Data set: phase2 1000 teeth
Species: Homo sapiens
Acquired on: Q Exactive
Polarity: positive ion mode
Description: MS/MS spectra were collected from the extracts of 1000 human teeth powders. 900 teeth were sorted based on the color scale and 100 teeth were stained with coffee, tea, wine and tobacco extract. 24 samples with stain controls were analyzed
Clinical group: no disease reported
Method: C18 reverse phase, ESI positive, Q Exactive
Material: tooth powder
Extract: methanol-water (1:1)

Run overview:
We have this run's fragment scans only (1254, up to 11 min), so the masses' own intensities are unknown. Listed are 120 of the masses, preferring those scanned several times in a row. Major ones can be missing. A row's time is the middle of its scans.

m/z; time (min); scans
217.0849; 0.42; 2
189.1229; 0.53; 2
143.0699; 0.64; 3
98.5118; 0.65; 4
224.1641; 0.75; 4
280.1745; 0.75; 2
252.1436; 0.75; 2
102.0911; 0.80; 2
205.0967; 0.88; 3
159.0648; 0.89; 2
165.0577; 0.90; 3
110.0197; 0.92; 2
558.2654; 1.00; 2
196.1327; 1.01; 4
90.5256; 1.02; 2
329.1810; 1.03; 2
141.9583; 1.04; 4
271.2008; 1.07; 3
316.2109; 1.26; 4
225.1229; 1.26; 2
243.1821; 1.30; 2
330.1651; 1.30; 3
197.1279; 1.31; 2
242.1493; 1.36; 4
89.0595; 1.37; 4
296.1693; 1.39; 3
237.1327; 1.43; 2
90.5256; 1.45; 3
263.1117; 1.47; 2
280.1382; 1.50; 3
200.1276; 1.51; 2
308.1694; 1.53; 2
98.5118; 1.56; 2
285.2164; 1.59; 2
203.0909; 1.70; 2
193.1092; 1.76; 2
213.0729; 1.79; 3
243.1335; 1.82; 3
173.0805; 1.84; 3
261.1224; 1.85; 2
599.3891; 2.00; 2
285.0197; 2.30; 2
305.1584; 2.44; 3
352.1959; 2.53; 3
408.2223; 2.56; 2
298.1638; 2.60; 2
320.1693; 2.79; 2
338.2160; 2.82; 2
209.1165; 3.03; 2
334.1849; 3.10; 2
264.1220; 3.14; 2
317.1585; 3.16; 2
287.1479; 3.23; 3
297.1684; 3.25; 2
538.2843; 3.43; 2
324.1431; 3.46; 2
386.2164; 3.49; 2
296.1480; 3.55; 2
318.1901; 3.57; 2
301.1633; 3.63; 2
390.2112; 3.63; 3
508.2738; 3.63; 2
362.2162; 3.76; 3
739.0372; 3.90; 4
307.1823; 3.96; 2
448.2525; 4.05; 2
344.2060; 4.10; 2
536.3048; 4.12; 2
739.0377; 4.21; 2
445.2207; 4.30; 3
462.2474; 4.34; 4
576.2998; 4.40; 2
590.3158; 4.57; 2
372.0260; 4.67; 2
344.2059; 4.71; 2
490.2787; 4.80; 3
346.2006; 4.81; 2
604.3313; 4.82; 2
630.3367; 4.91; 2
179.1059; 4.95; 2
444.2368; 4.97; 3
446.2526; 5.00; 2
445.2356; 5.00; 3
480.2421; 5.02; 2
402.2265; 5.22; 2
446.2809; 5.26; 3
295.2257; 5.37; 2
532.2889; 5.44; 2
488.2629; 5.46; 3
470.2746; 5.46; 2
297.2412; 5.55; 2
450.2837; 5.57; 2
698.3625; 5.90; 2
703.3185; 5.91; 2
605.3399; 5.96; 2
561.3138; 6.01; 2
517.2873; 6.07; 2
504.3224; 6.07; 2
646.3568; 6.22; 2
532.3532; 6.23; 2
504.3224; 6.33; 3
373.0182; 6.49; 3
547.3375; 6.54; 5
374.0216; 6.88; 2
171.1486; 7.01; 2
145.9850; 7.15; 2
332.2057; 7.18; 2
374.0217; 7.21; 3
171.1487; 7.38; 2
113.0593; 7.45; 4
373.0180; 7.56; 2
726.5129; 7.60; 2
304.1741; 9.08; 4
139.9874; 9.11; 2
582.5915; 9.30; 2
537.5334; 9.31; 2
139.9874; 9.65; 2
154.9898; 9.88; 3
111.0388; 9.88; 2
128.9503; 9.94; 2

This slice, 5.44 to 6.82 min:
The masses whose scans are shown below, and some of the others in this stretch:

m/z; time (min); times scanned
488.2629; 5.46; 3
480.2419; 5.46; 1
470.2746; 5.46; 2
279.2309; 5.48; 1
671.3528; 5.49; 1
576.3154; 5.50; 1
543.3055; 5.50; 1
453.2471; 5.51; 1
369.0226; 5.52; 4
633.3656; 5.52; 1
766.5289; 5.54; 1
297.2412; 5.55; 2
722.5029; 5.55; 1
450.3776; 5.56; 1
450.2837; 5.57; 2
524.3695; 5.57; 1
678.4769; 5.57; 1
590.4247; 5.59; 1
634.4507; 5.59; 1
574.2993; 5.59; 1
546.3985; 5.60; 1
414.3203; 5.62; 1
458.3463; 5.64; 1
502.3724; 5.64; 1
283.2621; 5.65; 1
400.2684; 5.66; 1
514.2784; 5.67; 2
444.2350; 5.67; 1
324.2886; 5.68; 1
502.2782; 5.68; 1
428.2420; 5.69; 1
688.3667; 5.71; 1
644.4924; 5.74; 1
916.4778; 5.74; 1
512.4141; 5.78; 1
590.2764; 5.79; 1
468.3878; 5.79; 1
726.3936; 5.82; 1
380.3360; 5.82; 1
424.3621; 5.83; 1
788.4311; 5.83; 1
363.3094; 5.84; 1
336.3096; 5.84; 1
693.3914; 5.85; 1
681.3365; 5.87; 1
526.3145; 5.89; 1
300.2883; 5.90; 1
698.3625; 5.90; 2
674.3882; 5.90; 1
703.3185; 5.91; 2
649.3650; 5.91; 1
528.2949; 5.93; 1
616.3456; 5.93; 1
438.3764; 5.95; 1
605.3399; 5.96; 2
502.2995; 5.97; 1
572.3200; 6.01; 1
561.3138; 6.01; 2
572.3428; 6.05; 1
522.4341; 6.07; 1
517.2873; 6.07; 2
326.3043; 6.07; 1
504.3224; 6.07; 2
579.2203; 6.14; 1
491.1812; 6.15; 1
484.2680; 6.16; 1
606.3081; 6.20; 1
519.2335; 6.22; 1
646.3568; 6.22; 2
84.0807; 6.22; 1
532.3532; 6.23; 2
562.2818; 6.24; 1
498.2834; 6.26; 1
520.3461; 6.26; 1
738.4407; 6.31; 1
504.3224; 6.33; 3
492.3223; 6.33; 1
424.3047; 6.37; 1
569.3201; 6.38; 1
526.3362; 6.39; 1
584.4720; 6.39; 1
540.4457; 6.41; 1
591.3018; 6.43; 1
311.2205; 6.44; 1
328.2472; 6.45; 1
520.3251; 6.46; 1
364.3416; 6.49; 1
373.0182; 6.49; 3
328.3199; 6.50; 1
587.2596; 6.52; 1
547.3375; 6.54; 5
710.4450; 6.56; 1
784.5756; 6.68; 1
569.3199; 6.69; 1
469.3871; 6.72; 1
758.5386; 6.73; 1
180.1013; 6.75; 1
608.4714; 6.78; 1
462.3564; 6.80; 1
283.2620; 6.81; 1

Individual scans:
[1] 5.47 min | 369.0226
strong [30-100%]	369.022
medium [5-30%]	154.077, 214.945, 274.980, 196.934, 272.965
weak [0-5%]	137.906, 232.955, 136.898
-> Reads as inorganic or metal-containing ion.

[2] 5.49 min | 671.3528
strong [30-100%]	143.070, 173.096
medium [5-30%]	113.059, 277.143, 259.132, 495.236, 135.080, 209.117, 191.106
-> By mass alone: 143.070 C7H11O3+, 135.080 C9H11O+, 113.059 C6H9O2+. Formula candidates: C36H51N2O10+, score 0.11. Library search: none.

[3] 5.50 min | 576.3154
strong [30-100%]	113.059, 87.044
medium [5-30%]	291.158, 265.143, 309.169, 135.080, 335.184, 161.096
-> Level 3: related to the [M+NH4]+ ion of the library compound, C=C(C)C(=O)OCCOCCOCCOc1ccc(C(C)(C)c2ccc(OCCOCCOCCOC(=O)C(=C)C)cc2)cc1, with -C4H6O (-70.0419 Da). That gives C31H42O9 ([M+NH4]+). The link is tentative.
Peaks: 335.184 C19H27O5+ | 309.169 C17H25O5+ | 291.158 C17H23O4+ | 265.143 C15H21O4+ | 161.096 C11H13O+ | 135.080 C9H11O+ | 113.059 C6H9O2+ | 87.044 C4H7O2+

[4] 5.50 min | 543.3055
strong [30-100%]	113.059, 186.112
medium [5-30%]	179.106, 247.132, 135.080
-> Tentative composition C30H43N2O7+. Another ion of the same compound would help confirm this.
Peaks: 247.132 C15H19O3+ | 186.112 C9H16NO3+ | 179.106 C11H15O2+ | 135.080 C9H11O+ | 113.059 C6H9O2+

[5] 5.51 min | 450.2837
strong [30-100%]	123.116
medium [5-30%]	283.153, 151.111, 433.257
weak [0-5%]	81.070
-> C25H40NO6+; most likely C25H36O6 as [M+NH4]+. No structure assigned.
Peaks: 433.257 C25H37O6+ (loss of NH3) | 283.153 C15H23O5+ | 151.111 C10H15O+ | 123.116 C9H15+ | 81.070 C6H9+

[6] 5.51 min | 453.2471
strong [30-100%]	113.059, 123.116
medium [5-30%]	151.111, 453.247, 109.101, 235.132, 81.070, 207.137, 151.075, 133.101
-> The ion is C24H37O8+.
Peaks: 453.247 C24H37O8+ precursor | 235.132 C14H19O3+ | 207.137 C13H19O2+ | 151.111 C10H15O+ | 151.075 C9H11O2+ | 133.101 C10H13+ | 123.116 C9H15+ | 113.059 C6H9O2+ | 109.101 C8H13+ | 81.070 C6H9+

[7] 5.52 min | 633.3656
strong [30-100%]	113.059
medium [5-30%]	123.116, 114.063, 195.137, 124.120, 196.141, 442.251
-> Tentative composition C31H54NO12+. What was isolated is the M+1 isotope of that ion.

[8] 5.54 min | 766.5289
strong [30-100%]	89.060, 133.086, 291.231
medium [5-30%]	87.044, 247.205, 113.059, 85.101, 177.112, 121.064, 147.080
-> [M+NH4]+ of C39H72O13; a weak lead is CCCCCCCCCc1ccc(OCCOCCOCCOCCOCCOCCOCCOCCOCCOCCOCCOCCO)cc1 or something close to it.
Peaks: 291.231 C19H31O2+ | 247.205 C17H27O+ | 177.112 C8H17O4+ | 147.080 C10H11O+ | 133.086 C6H13O3+ | 121.064 C8H9O+ | 113.059 C6H9O2+ | 89.060 C4H9O2+ | 87.044 C4H7O2+ | 85.101 C6H13+
Chance of each structure for C39H72O13 [M+NH4]+: CCCCCCCCCc1ccc(OCCOCCOCCOCCOCCOCCOCCOCCOCCOCCOCCOCCO)cc1, p=0.33 | CCCCCCC(C)(C)c1ccc(OCCOCCOCCOCCOCCOCCOCCOCCOCCOCCOCCOCCO)cc1, p=0.04 | other, p=0.63

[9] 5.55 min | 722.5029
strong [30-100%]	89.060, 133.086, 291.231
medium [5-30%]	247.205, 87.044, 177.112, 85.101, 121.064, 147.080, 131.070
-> [M+NH4]+ of C37H68O12; a weak lead is CCCCCCCCCc1ccc(OCCOCCOCCOCCOCCOCCOCCOCCOCCOCCOCCO)cc1 or something close to it.
Peaks: 291.231 C19H31O2+ | 247.205 C17H27O+ | 177.112 C8H17O4+ | 147.080 C10H11O+ | 133.086 C6H13O3+ | 131.070 C6H11O3+ | 121.064 C8H9O+ | 89.060 C4H9O2+ | 87.044 C4H7O2+ | 85.101 C6H13+
Chance of each structure for C37H68O12 [M+NH4]+: CCCCCCCCCc1ccc(OCCOCCOCCOCCOCCOCCOCCOCCOCCOCCOCCO)cc1, p=0.34 | CCCCCCC(C)(C)c1ccc(OCCOCCOCCOCCOCCOCCOCCOCCOCCOCCOCCO)cc1, p=0.09 | CCC(C)CCC(CC)c1ccc(OCCOCCOCCOCCOCCOCCOCCOCCOCCOCCOCCO)cc1, p=0.04 | other, p=0.53

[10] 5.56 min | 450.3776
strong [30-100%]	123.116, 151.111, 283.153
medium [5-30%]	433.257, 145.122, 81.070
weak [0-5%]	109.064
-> Tentative composition C24H52NO6+.
Peaks: 151.111 C10H15O+ | 145.122 C8H17O2+ | 123.116 C9H15+ | 109.064 C7H9O+ | 81.070 C6H9+

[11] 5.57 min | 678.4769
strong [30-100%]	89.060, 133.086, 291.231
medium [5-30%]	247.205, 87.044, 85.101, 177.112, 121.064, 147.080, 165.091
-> [M+NH4]+ of C35H64O11; a weak lead is CCCCCCCCCc1ccc(OCCOCCOCCOCCOCCOCCOCCOCCOCCOCCO)cc1 or something close to it.
Peaks: 291.231 C19H31O2+ | 247.205 C17H27O+ | 177.112 C8H17O4+ | 165.091 C10H13O2+ | 147.080 C10H11O+ | 133.086 C6H13O3+ | 121.064 C8H9O+ | 89.060 C4H9O2+ | 87.044 C4H7O2+ | 85.101 C6H13+
Chance of each structure for C35H64O11 [M+NH4]+: CCCCCCCCCc1ccc(OCCOCCOCCOCCOCCOCCOCCOCCOCCOCCO)cc1, p=0.18 | CCCCCCC(C)(C)c1ccc(OCCOCCOCCOCCOCCOCCOCCOCCOCCOCCO)cc1, p=0.14 | CC(C)CC(C)CC(C)c1ccc(OCCOCCOCCOCCOCCOCCOCCOCCOCCOCCO)cc1, p=0.06 | other, p=0.62

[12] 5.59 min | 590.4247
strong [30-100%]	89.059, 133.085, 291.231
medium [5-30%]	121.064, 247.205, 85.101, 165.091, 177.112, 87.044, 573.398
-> [M+NH4]+ of C31H56O9; a weak lead is CCCCCCCCCc1ccc(OCCOCCOCCOCCOCCOCCOCCOCCO)cc1 or something close to it. Likely class: Phenol ethers.
Peaks: 573.398 C31H57O9+ (loss of NH3) | 291.231 C19H31O2+ | 247.205 C17H27O+ | 165.091 C10H13O2+ | 121.064 C8H9O+ | 87.044 C4H7O2+ | 85.101 C6H13+
Chance of each structure for C31H56O9 [M+NH4]+: CCCCCCCCCc1ccc(OCCOCCOCCOCCOCCOCCOCCOCCO)cc1, p=0.30 | CCCCCCC(C)(C)c1ccc(OCCOCCOCCOCCOCCOCCOCCOCCO)cc1, p=0.20 | other, p=0.50

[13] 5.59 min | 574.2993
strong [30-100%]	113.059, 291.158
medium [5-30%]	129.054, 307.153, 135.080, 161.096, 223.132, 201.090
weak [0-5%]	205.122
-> [M+NH4]+ of C31H40O9; a weak lead is C=C(C)C(=O)OCCOCCOc1ccc(C(C)(C)c2ccc(OCCOOCCOC(=O)C(=C)C)cc2)cc1 or something close to it.
Peaks: 307.153 C17H23O5+ | 291.158 C17H23O4+ | 223.132 C13H19O3+ | 205.122 C13H17O2+ | 201.090 C13H13O2+ | 161.096 C11H13O+ | 135.080 C9H11O+ | 129.054 C6H9O3+ | 113.059 C6H9O2+
Chance of each structure for C31H40O9 [M+NH4]+: C=C(C)C(=O)OCCOCCOc1ccc(C(C)(C)c2ccc(OCCOOCCOC(=O)C(=C)C)cc2)cc1, p=0.19 | C=C(C)C(=O)OCCOCCOc1ccc(C(C)(C)c2ccc(OCCOCCOC(=O)C(=C)CO)cc2)cc1 (in silico), p=0.03 | other, p=0.78

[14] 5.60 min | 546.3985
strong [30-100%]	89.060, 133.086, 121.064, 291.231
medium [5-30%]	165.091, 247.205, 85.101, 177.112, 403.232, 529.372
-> [M+NH4]+ of C29H52O8; a weak lead is CCCCCCCCCc1ccc(OCCOCCOCCOCCOCCOCCOCCO)cc1 or something close to it. Likely class: Benzene and substituted derivatives.
Peaks: 529.372 C29H53O8+ (loss of NH3) | 403.232 C20H35O8+ | 291.231 C19H31O2+ | 247.205 C17H27O+ | 165.091 C10H13O2+ | 121.064 C8H9O+ | 85.101 C6H13+
Chance of each structure for C29H52O8 [M+NH4]+: CCCCCCCCCc1ccc(OCCOCCOCCOCCOCCOCCOCCO)cc1, p=0.22 | CCCCCCC(C)(C)c1ccc(OCCOCCOCCOCCOCCOCCOCCO)cc1, p=0.18 | other, p=0.60

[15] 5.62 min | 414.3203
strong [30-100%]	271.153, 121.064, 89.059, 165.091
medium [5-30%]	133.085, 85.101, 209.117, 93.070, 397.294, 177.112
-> C23H44NO5+; most likely C23H40O5 as [M+NH4]+. No structure assigned.
Peaks: 397.294 C23H41O5+ (loss of NH3) | 271.153 C14H23O5+ | 209.117 C12H17O3+ | 165.091 C10H13O2+ | 121.064 C8H9O+ | 93.070 C7H9+ | 85.101 C6H13+

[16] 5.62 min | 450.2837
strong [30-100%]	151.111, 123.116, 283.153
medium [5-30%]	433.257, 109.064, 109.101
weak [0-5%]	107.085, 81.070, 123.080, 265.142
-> C25H40NO6+; most likely C25H36O6 as [M+NH4]+. No structure assigned.
Peaks: 433.257 C25H37O6+ (loss of NH3) | 283.153 C15H23O5+ | 265.142 C15H21O4+ | 151.111 C10H15O+ | 123.116 C9H15+ | 123.080 C8H11O+ | 109.101 C8H13+ | 109.064 C7H9O+ | 107.085 C8H11+ | 81.070 C6H9+

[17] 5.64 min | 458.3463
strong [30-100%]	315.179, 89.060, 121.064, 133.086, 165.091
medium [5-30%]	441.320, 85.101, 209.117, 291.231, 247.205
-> C25H48NO6+; most likely C25H44O6 as [M+NH4]+. No structure assigned. Likely class: Benzene and substituted derivatives.
Peaks: 441.320 C25H45O6+ (loss of NH3) | 315.179 C16H27O6+ | 247.205 C17H27O+ | 209.117 C12H17O3+ | 165.091 C10H13O2+ | 121.064 C8H9O+ | 85.101 C6H13+
Chance of each structure for C25H44O6 [M+NH4]+: CCCCCCC(C)(C)c1ccc(OCCOCCOCCOCCOCCO)cc1, p=0.28 | CCCCCCCCCc1ccc(OCCOCCOCCOCCOCCO)cc1, p=0.14 | other, p=0.58

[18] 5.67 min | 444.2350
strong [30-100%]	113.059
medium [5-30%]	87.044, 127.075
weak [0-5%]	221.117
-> Tentative composition C25H34NO6+. A better scan would help confirm this.
Peaks: 221.117 C13H17O3+ | 127.075 C7H11O2+ | 113.059 C6H9O2+ | 87.044 C4H7O2+

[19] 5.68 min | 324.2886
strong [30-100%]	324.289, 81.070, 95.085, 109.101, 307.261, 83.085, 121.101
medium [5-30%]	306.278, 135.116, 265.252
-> C20H38NO2+; most likely C20H37NO2 as [M+H]+. No structure assigned.
Peaks: 324.289 C20H38NO2+ precursor | 306.278 C20H36NO+ (loss of H2O) | 265.252 C18H33O+ (loss of C2H5NO) | 135.116 C10H15+ | 121.101 C9H13+ | 109.101 C8H13+ | 95.085 C7H11+ | 83.085 C6H11+ | 81.070 C6H9+

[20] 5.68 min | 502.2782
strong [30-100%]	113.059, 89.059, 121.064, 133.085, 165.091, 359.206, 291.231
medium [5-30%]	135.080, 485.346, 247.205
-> Tentative composition C28H40NO7+.
Peaks: 359.206 C18H31O7+ | 291.231 C19H31O2+ | 247.205 C17H27O+ | 165.091 C10H13O2+ | 135.080 C9H11O+ | 121.064 C8H9O+ | 113.059 C6H9O2+

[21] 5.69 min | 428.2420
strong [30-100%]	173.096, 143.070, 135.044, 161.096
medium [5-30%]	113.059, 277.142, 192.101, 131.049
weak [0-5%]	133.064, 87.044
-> Tentative composition C25H34NO5+.
Peaks: 277.142 C16H21O4+ | 192.101 C11H14NO2+ | 173.096 C12H13O+ | 161.096 C11H13O+ | 143.070 C7H11O3+ | 135.044 C8H7O2+ | 133.064 C9H9O+ | 131.049 C9H7O+ | 113.059 C6H9O2+ | 87.044 C4H7O2+

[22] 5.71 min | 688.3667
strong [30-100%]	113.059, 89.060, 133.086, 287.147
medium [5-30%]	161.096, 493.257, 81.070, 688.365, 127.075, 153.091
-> Formula candidates: C37H54NO11+, score 0.61. If right, neutral C37H50O11, [M+NH4]+. If C37H54NO11+: assigned product ions: 493.257 C30H37O6+, 287.147 C14H23O6+, 161.096 C11H13O+, 153.091 C9H13O2+, 127.075 C7H11O2+, 113.059 C6H9O2+, 81.070 C6H9+. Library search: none.

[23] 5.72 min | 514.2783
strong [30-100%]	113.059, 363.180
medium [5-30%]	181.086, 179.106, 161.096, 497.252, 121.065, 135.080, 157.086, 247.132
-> [M+NH4]+ of C29H36O7; a weak lead is C=C(C)C(=O)OCCOCCOc1ccc(C(C)(C)c2ccc(OCC(O)C(=O)C(=C)C)cc2)cc1 or something close to it.
Peaks: 497.252 C29H37O7+ (loss of NH3) | 363.180 C20H27O6+ | 247.132 C15H19O3+ | 181.086 C10H13O3+ | 179.106 C11H15O2+ | 161.096 C11H13O+ | 157.086 C8H13O3+ | 135.080 C9H11O+ | 121.065 C8H9O+ | 113.059 C6H9O2+

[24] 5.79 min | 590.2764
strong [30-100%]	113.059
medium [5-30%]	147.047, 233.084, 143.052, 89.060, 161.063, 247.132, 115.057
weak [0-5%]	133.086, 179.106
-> Formula candidates: C31H44NO8S+, score 0.59. If C31H44NO8S+: assigned product ions: 247.132 C15H19O3+, 233.084 C10H17O4S+, 179.106 C11H15O2+, 161.063 C7H13O2S+, 147.047 C6H11O2S+, 143.052 C7H11OS+, 115.057 C6H11S+, 113.059 C6H9O2+. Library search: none.

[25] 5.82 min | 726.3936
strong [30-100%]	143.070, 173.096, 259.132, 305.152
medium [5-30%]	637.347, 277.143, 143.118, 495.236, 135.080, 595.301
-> By mass alone: 143.118 C7H15N2O+, 143.070 C7H11O3+, 135.080 C9H11O+. Formula candidates: C39H56N3O10+, score 0.11. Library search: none.

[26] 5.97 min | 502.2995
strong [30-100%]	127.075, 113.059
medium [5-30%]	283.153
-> Tentative composition C25H44NO9+.
Peaks: 283.153 C15H23O5+ | 127.075 C7H11O2+ | 113.059 C6H9O2+

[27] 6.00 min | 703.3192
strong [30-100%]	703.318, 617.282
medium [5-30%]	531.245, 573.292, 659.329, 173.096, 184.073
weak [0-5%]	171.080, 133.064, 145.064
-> Precursor loses CO2 to 659.329. No formula scored well. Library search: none.

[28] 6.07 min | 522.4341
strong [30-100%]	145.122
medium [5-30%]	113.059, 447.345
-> C28H60NO7+; most likely C28H56O7 as [M+NH4]+. No structure assigned.
Peaks: 145.122 C8H17O2+ | 113.059 C6H9O2+

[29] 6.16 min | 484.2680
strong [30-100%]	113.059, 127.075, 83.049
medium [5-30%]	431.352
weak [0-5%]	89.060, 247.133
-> C28H38NO6+; most likely C28H34O6 as [M+NH4]+. No structure assigned. Likely class: Benzene and substituted derivatives.
Peaks: 247.133 C15H19O3+ | 127.075 C7H11O2+ | 113.059 C6H9O2+ | 83.049 C5H7O+
Chance of each structure for C28H34O6 [M+NH4]+: C=C(C)C(=O)OCCOc1ccc(C(C)(C)c2ccc(OCCOC(=O)C(C)=CC)cc2)cc1 (in silico), p=0.19 | other, p=0.81

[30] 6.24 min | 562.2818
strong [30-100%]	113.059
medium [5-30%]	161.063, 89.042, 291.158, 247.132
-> Formula candidates: C30H44NO7S+, score 0.71. If right, neutral C30H43NO7S, [M+H]+. If C30H44NO7S+: assigned product ions: 291.158 C17H23O4+, 247.132 C15H19O3+, 161.063 C7H13O2S+, 113.059 C6H9O2+, 89.042 C4H9S+. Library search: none.

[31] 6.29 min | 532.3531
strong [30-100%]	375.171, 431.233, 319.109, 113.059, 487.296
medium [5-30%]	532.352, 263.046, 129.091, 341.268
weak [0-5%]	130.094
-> Level 4: C31H50NO4P | [M+H]+.
Peaks: 532.352 C31H51NO4P+ precursor | 487.296 C29H44O4P+ (loss of C2H7N) | 431.233 C25H36O4P+ | 375.171 C21H28O4P+ | 319.109 C17H20O4P+ | 263.046 C13H12O4P+

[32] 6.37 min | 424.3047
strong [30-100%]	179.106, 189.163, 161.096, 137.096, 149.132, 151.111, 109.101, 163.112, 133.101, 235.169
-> C24H42NO5+; most likely C24H38O5 as [M+NH4]+. No structure assigned.
Peaks: 235.169 C15H23O2+ | 189.163 C14H21+ | 179.106 C11H15O2+ | 163.112 C11H15O+ | 161.096 C11H13O+ | 151.111 C10H15O+ | 149.132 C11H17+ | 137.096 C9H13O+ | 133.101 C10H13+ | 109.101 C8H13+

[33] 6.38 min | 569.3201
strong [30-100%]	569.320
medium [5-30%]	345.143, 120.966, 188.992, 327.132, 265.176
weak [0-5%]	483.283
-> [M+Na]+ of C28H51O8P; a weak lead is C=C(C)C(=O)OCCCCCCCCCCOP(=O)(O)OCCCCCCCCCCOC(=O)C(=C)C or something close to it.
Peaks: 569.320 C28H51NaO8P+ precursor | 483.283 C24H45NaO6P+ (loss of C4H6O2) | 345.143 C14H27NaO6P+ | 327.132 C14H25NaO5P+ | 265.176 C14H26NaO3+ | 188.992 C4H7NaO5P+
Chance of each structure for C28H51O8P [M+Na]+: C=C(C)C(=O)OCCCCCCCCCCOP(=O)(O)OCCCCCCCCCCOC(=O)C(=C)C, p=0.40 | CC=CC(=O)OCCCCCCCCCCOP(=O)(O)OCCCCCCCCCCOC(=O)C=CC, p=0.04 | C=C(C)C(=O)OC(CCCCCCCC)COP(=O)(O)OCC(CCCCCCCC)OC(=O)C(=C)C, p=0.04 | other, p=0.52

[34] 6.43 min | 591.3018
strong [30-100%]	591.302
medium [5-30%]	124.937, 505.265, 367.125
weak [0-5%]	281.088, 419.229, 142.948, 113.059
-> Comes out with scan 33, and together they fit one molecule, C28H51O8P, as [M+Na]+ there and [M+2Na-H]+ here. Going by this scan only: Formula candidates: C29H53O6P2S+, score 0.10. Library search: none.

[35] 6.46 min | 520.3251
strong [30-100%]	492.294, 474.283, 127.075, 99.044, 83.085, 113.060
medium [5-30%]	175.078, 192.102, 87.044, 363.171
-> Precursor loses C2H4 to 492.294, C2H6O to 474.283. Formula candidates: C29H46NO7+, score 0.61. If C29H46NO7+: assigned product ions: 492.294 C27H42NO7+, 474.283 C27H40NO6+, 192.102 C11H14NO2+, 127.075 C7H11O2+, 113.060 C6H9O2+, 99.044 C5H7O2+, 87.044 C4H7O2+, 83.085 C6H11+. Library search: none.

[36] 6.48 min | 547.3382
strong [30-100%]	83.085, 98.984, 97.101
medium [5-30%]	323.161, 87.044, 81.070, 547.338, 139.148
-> C28H52O8P+; most likely C28H51O8P as [M+H]+. No structure assigned.
Peaks: 547.338 C28H52O8P+ precursor | 323.161 C14H28O6P+ | 139.148 C10H19+ | 98.984 H4O4P+ | 97.101 C7H13+ | 87.044 C4H7O2+ | 83.085 C6H11+ | 81.070 C6H9+
Chance of each structure for C28H51O8P [M+H]+: C=C(C)C(=O)OCCCCCCCCCCOP(=O)(O)OCCCCCCCCCCOC(=O)C(=C)C, p=0.48 | CC=CC(=O)OCCCCCCCCCCOP(=O)(O)OCCCCCCCCCCOC(=O)C=CC, p=0.17 | other, p=0.35

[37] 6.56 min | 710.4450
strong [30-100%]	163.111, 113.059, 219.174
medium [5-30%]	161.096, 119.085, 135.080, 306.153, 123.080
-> Formula candidates: C38H64NO11+, score 0.63. If C38H64NO11+: fragment formulas: 306.153 C13H24NO7+, 219.174 C15H23O+, 163.111 C11H15O+, 161.096 C11H13O+, 135.080 C9H11O+, 123.080 C8H11O+, 119.085 C9H11+, 113.059 C6H9O2+. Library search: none.

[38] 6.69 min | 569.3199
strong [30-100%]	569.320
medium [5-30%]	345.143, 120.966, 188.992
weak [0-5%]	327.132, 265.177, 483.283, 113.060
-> [M+Na]+ of C28H51O8P; a weak lead is C=C(C)C(=O)OCCCCCCCCCCOP(=O)(O)OCCCCCCCCCCOC(=O)C(=C)C or something close to it.
Peaks: 569.320 C28H51NaO8P+ precursor | 483.283 C24H45NaO6P+ (loss of C4H6O2) | 345.143 C14H27NaO6P+ | 327.132 C14H25NaO5P+ | 265.177 C14H26NaO3+ | 188.992 C4H7NaO5P+ | 113.060 C6H9O2+
Chance of each structure for C28H51O8P [M+Na]+: C=C(C)C(=O)OCCCCCCCCCCOP(=O)(O)OCCCCCCCCCCOC(=O)C(=C)C, p=0.40 | CC=CC(=O)OCCCCCCCCCCOP(=O)(O)OCCCCCCCCCCOC(=O)C=CC, p=0.04 | C=C(C)C(=O)OC(CCCCCCCC)COP(=O)(O)OCC(CCCCCCCC)OC(=O)C(=C)C, p=0.04 | other, p=0.52

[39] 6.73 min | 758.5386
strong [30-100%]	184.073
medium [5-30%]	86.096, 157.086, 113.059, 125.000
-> By mass alone: 157.086 C8H13O3+, 86.096 C5H12N+. No formula scored well. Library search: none.

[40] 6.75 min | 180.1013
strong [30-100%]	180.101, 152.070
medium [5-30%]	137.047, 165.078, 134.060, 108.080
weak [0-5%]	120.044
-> Tentatively ethyl 4-(methylamino)benzoate, CCOC(=O)c1ccc(NC)cc1 (C10H13NO2, [M+H]+).
Peaks: 180.101 C10H14NO2+ precursor | 165.078 C9H11NO2+• | 152.070 C8H10NO2+ (loss of C2H4) | 137.047 C7H7NO2+• | 134.060 C8H8NO+ (loss of C2H6O) | 120.044 C7H6NO+ (loss of C3H8O) | 108.080 C7H10N+ (loss of C3H4O2)
Chance of each structure for C10H13NO2 [M+H]+: ethyl 4-(methylamino)benzoate, CCOC(=O)c1ccc(NC)cc1, p=0.54 | other, p=0.46

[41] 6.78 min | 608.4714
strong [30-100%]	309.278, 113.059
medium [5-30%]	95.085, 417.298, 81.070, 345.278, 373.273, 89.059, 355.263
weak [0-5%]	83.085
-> C32H66NO9+; most likely C32H62O9 as [M+NH4]+. No structure assigned. A better scan would help confirm this.
Peaks: 309.278 C20H37O2+ | 113.059 C6H9O2+ | 95.085 C7H11+ | 83.085 C6H11+ | 81.070 C6H9+
Chance of each structure for C32H62O9 [M+NH4]+: CCCCCCCCC=CCCCCCCCC(=O)OCCOCCOCCOCCOCCOCCOCCO (in silico), p=0.19 | other, p=0.81

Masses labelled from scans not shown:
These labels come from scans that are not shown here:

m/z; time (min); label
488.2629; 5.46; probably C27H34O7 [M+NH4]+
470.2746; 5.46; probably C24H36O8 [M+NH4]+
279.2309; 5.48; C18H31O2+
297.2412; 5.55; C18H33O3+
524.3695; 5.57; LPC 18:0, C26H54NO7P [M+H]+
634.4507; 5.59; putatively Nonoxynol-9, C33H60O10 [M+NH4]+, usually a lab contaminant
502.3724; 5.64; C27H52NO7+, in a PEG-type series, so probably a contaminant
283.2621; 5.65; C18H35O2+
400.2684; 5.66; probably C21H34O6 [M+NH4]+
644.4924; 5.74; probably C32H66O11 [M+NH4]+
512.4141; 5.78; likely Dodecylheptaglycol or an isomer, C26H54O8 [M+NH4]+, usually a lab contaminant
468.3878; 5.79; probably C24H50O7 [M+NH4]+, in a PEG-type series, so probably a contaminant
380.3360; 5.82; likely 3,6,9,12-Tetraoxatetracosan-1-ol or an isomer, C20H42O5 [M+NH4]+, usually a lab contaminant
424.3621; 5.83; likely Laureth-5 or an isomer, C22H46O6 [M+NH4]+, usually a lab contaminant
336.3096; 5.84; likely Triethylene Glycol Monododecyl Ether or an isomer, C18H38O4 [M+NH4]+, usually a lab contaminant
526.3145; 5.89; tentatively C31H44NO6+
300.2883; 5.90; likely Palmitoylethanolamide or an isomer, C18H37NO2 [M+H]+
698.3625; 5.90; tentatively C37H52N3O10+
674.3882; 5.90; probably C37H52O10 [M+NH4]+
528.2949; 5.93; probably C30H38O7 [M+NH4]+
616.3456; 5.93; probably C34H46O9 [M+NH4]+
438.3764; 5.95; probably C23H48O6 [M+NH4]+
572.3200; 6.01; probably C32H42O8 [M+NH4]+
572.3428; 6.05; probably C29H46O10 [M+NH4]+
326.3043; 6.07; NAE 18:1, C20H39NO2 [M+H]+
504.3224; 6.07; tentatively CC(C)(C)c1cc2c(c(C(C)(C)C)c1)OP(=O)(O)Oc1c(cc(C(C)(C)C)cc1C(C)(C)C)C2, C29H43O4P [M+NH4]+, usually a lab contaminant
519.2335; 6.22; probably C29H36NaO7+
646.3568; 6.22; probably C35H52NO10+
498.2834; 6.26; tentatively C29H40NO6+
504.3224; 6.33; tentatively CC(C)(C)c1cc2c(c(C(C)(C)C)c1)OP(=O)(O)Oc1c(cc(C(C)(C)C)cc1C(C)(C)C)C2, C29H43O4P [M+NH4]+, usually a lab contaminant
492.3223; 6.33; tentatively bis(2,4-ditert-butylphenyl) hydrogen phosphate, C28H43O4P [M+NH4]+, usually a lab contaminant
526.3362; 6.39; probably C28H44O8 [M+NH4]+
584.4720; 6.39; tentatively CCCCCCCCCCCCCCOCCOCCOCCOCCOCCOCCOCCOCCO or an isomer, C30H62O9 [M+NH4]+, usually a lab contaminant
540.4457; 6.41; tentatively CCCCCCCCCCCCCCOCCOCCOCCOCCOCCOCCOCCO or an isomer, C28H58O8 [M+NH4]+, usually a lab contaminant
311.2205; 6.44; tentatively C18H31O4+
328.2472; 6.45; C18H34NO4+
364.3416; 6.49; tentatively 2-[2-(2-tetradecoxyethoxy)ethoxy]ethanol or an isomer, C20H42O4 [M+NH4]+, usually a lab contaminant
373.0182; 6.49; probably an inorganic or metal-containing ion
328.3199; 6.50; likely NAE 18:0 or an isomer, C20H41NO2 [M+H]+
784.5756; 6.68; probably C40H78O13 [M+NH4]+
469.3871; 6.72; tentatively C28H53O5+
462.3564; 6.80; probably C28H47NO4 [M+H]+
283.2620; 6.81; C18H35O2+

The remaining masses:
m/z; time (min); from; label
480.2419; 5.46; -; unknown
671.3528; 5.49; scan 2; unknown
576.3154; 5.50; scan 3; probably C31H42O9 [M+NH4]+
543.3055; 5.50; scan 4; tentatively C30H43N2O7+
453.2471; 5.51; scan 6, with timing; probably [M+H]+ of the molecule that gives 470.2746 (C24H36O8)
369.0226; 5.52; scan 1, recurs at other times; probably an inorganic or metal-containing ion (perhaps background, or a peak's tail)
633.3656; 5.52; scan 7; perhaps an isotope peak of C31H54NO12+
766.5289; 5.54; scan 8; tentatively CCCCCCCCCc1ccc(OCCOCCOCCOCCOCCOCCOCCOCCOCCOCCOCCOCCO)cc1 or an isomer, C39H72O13 [M+NH4]+, usually a lab contaminant
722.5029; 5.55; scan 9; tentatively CCCCCCCCCc1ccc(OCCOCCOCCOCCOCCOCCOCCOCCOCCOCCOCCO)cc1 or an isomer, C37H68O12 [M+NH4]+, usually a lab contaminant
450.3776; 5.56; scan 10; tentatively C24H52NO6+
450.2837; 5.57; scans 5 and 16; probably C25H36O6 [M+NH4]+
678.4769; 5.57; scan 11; tentatively CCCCCCCCCc1ccc(OCCOCCOCCOCCOCCOCCOCCOCCOCCOCCO)cc1 or an isomer, C35H64O11 [M+NH4]+, usually a lab contaminant
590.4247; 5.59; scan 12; tentatively CCCCCCCCCc1ccc(OCCOCCOCCOCCOCCOCCOCCOCCO)cc1 or an isomer, C31H56O9 [M+NH4]+, usually a lab contaminant
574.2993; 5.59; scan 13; tentatively C=C(C)C(=O)OCCOCCOc1ccc(C(C)(C)c2ccc(OCCOOCCOC(=O)C(=C)C)cc2)cc1 or an isomer, C31H40O9 [M+NH4]+
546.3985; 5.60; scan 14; tentatively CCCCCCCCCc1ccc(OCCOCCOCCOCCOCCOCCOCCO)cc1 or an isomer, C29H52O8 [M+NH4]+, usually a lab contaminant
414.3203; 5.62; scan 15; probably C23H40O5 [M+NH4]+, in a PEG-type series, so probably a contaminant
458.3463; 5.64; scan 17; probably C25H44O6 [M+NH4]+, in a PEG-type series, so probably a contaminant
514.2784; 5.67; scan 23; tentatively C=C(C)C(=O)OCCOCCOc1ccc(C(C)(C)c2ccc(OCC(O)C(=O)C(=C)C)cc2)cc1 or an isomer, C29H36O7 [M+NH4]+, usually a lab contaminant
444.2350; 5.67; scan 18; tentatively C25H34NO6+
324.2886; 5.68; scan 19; probably C20H37NO2 [M+H]+
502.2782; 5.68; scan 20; tentatively C28H40NO7+
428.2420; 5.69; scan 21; tentatively C25H34NO5+
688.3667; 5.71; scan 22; unknown
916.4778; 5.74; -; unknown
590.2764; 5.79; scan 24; unknown
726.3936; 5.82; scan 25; unknown
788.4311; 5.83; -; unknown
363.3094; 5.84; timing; probably [M+H]+ of the molecule that gives 380.3360 (likely 3,6,9,12-Tetraoxatetracosan-1-ol or an isomer), usually a lab contaminant
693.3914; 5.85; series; probably a PEG-type polymer or detergent, one of a series 44.026 Da apart in neutral mass
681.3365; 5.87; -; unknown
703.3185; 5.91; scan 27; unknown
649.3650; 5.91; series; probably a PEG-type polymer or detergent, one of a series 44.026 Da apart in neutral mass
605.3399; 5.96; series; probably a PEG-type polymer or detergent, one of a series 44.026 Da apart in neutral mass
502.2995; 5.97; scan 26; tentatively C25H44NO9+
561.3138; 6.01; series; probably a PEG-type polymer or detergent, one of a series 44.026 Da apart in neutral mass
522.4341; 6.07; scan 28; probably C28H56O7 [M+NH4]+
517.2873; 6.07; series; probably a PEG-type polymer or detergent, one of a series 44.026 Da apart in neutral mass
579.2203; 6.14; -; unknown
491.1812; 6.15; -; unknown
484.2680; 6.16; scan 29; probably C28H34O6 [M+NH4]+
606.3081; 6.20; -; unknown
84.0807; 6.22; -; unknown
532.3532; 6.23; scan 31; probably C31H50NO4P [M+H]+
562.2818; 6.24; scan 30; unknown
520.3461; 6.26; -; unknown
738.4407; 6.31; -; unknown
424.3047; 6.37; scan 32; probably C24H38O5 [M+NH4]+
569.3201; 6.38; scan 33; tentatively C=C(C)C(=O)OCCCCCCCCCCOP(=O)(O)OCCCCCCCCCCOC(=O)C(=C)C or an isomer, C28H51O8P [M+Na]+
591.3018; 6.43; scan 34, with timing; probably [M+2Na-H]+ of the molecule that gives 569.3201 (C28H51O8P)
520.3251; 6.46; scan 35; unknown
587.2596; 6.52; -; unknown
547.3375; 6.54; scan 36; probably C28H51O8P [M+H]+
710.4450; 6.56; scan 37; unknown
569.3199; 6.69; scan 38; tentatively C=C(C)C(=O)OCCCCCCCCCCOP(=O)(O)OCCCCCCCCCCOC(=O)C(=C)C or an isomer, C28H51O8P [M+Na]+
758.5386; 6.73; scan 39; unknown
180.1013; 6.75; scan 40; tentatively ethyl 4-(methylamino)benzoate, C10H13NO2 [M+H]+
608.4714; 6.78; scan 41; probably C32H62O9 [M+NH4]+

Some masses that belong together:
- At 5.46 min, 2 masses probably come from one molecule, C24H36O8: 470.2746 [M+NH4]+ and 453.2471 [M+H]+.
- At 5.82 min, 2 masses probably come from one molecule, likely 3,6,9,12-Tetraoxatetracosan-1-ol or an isomer (C20H42O5), usually a lab contaminant: 380.3360 [M+NH4]+ and 363.3094 [M+H]+.
- At 6.38 min, 2 masses probably come from one molecule, tentatively C=C(C)C(=O)OCCCCCCCCCCOP(=O)(O)OCCCCCCCCCCOC(=O)C(=C)C or an isomer (C28H51O8P): 569.3201 [M+Na]+ and 591.3018 [M+2Na-H]+.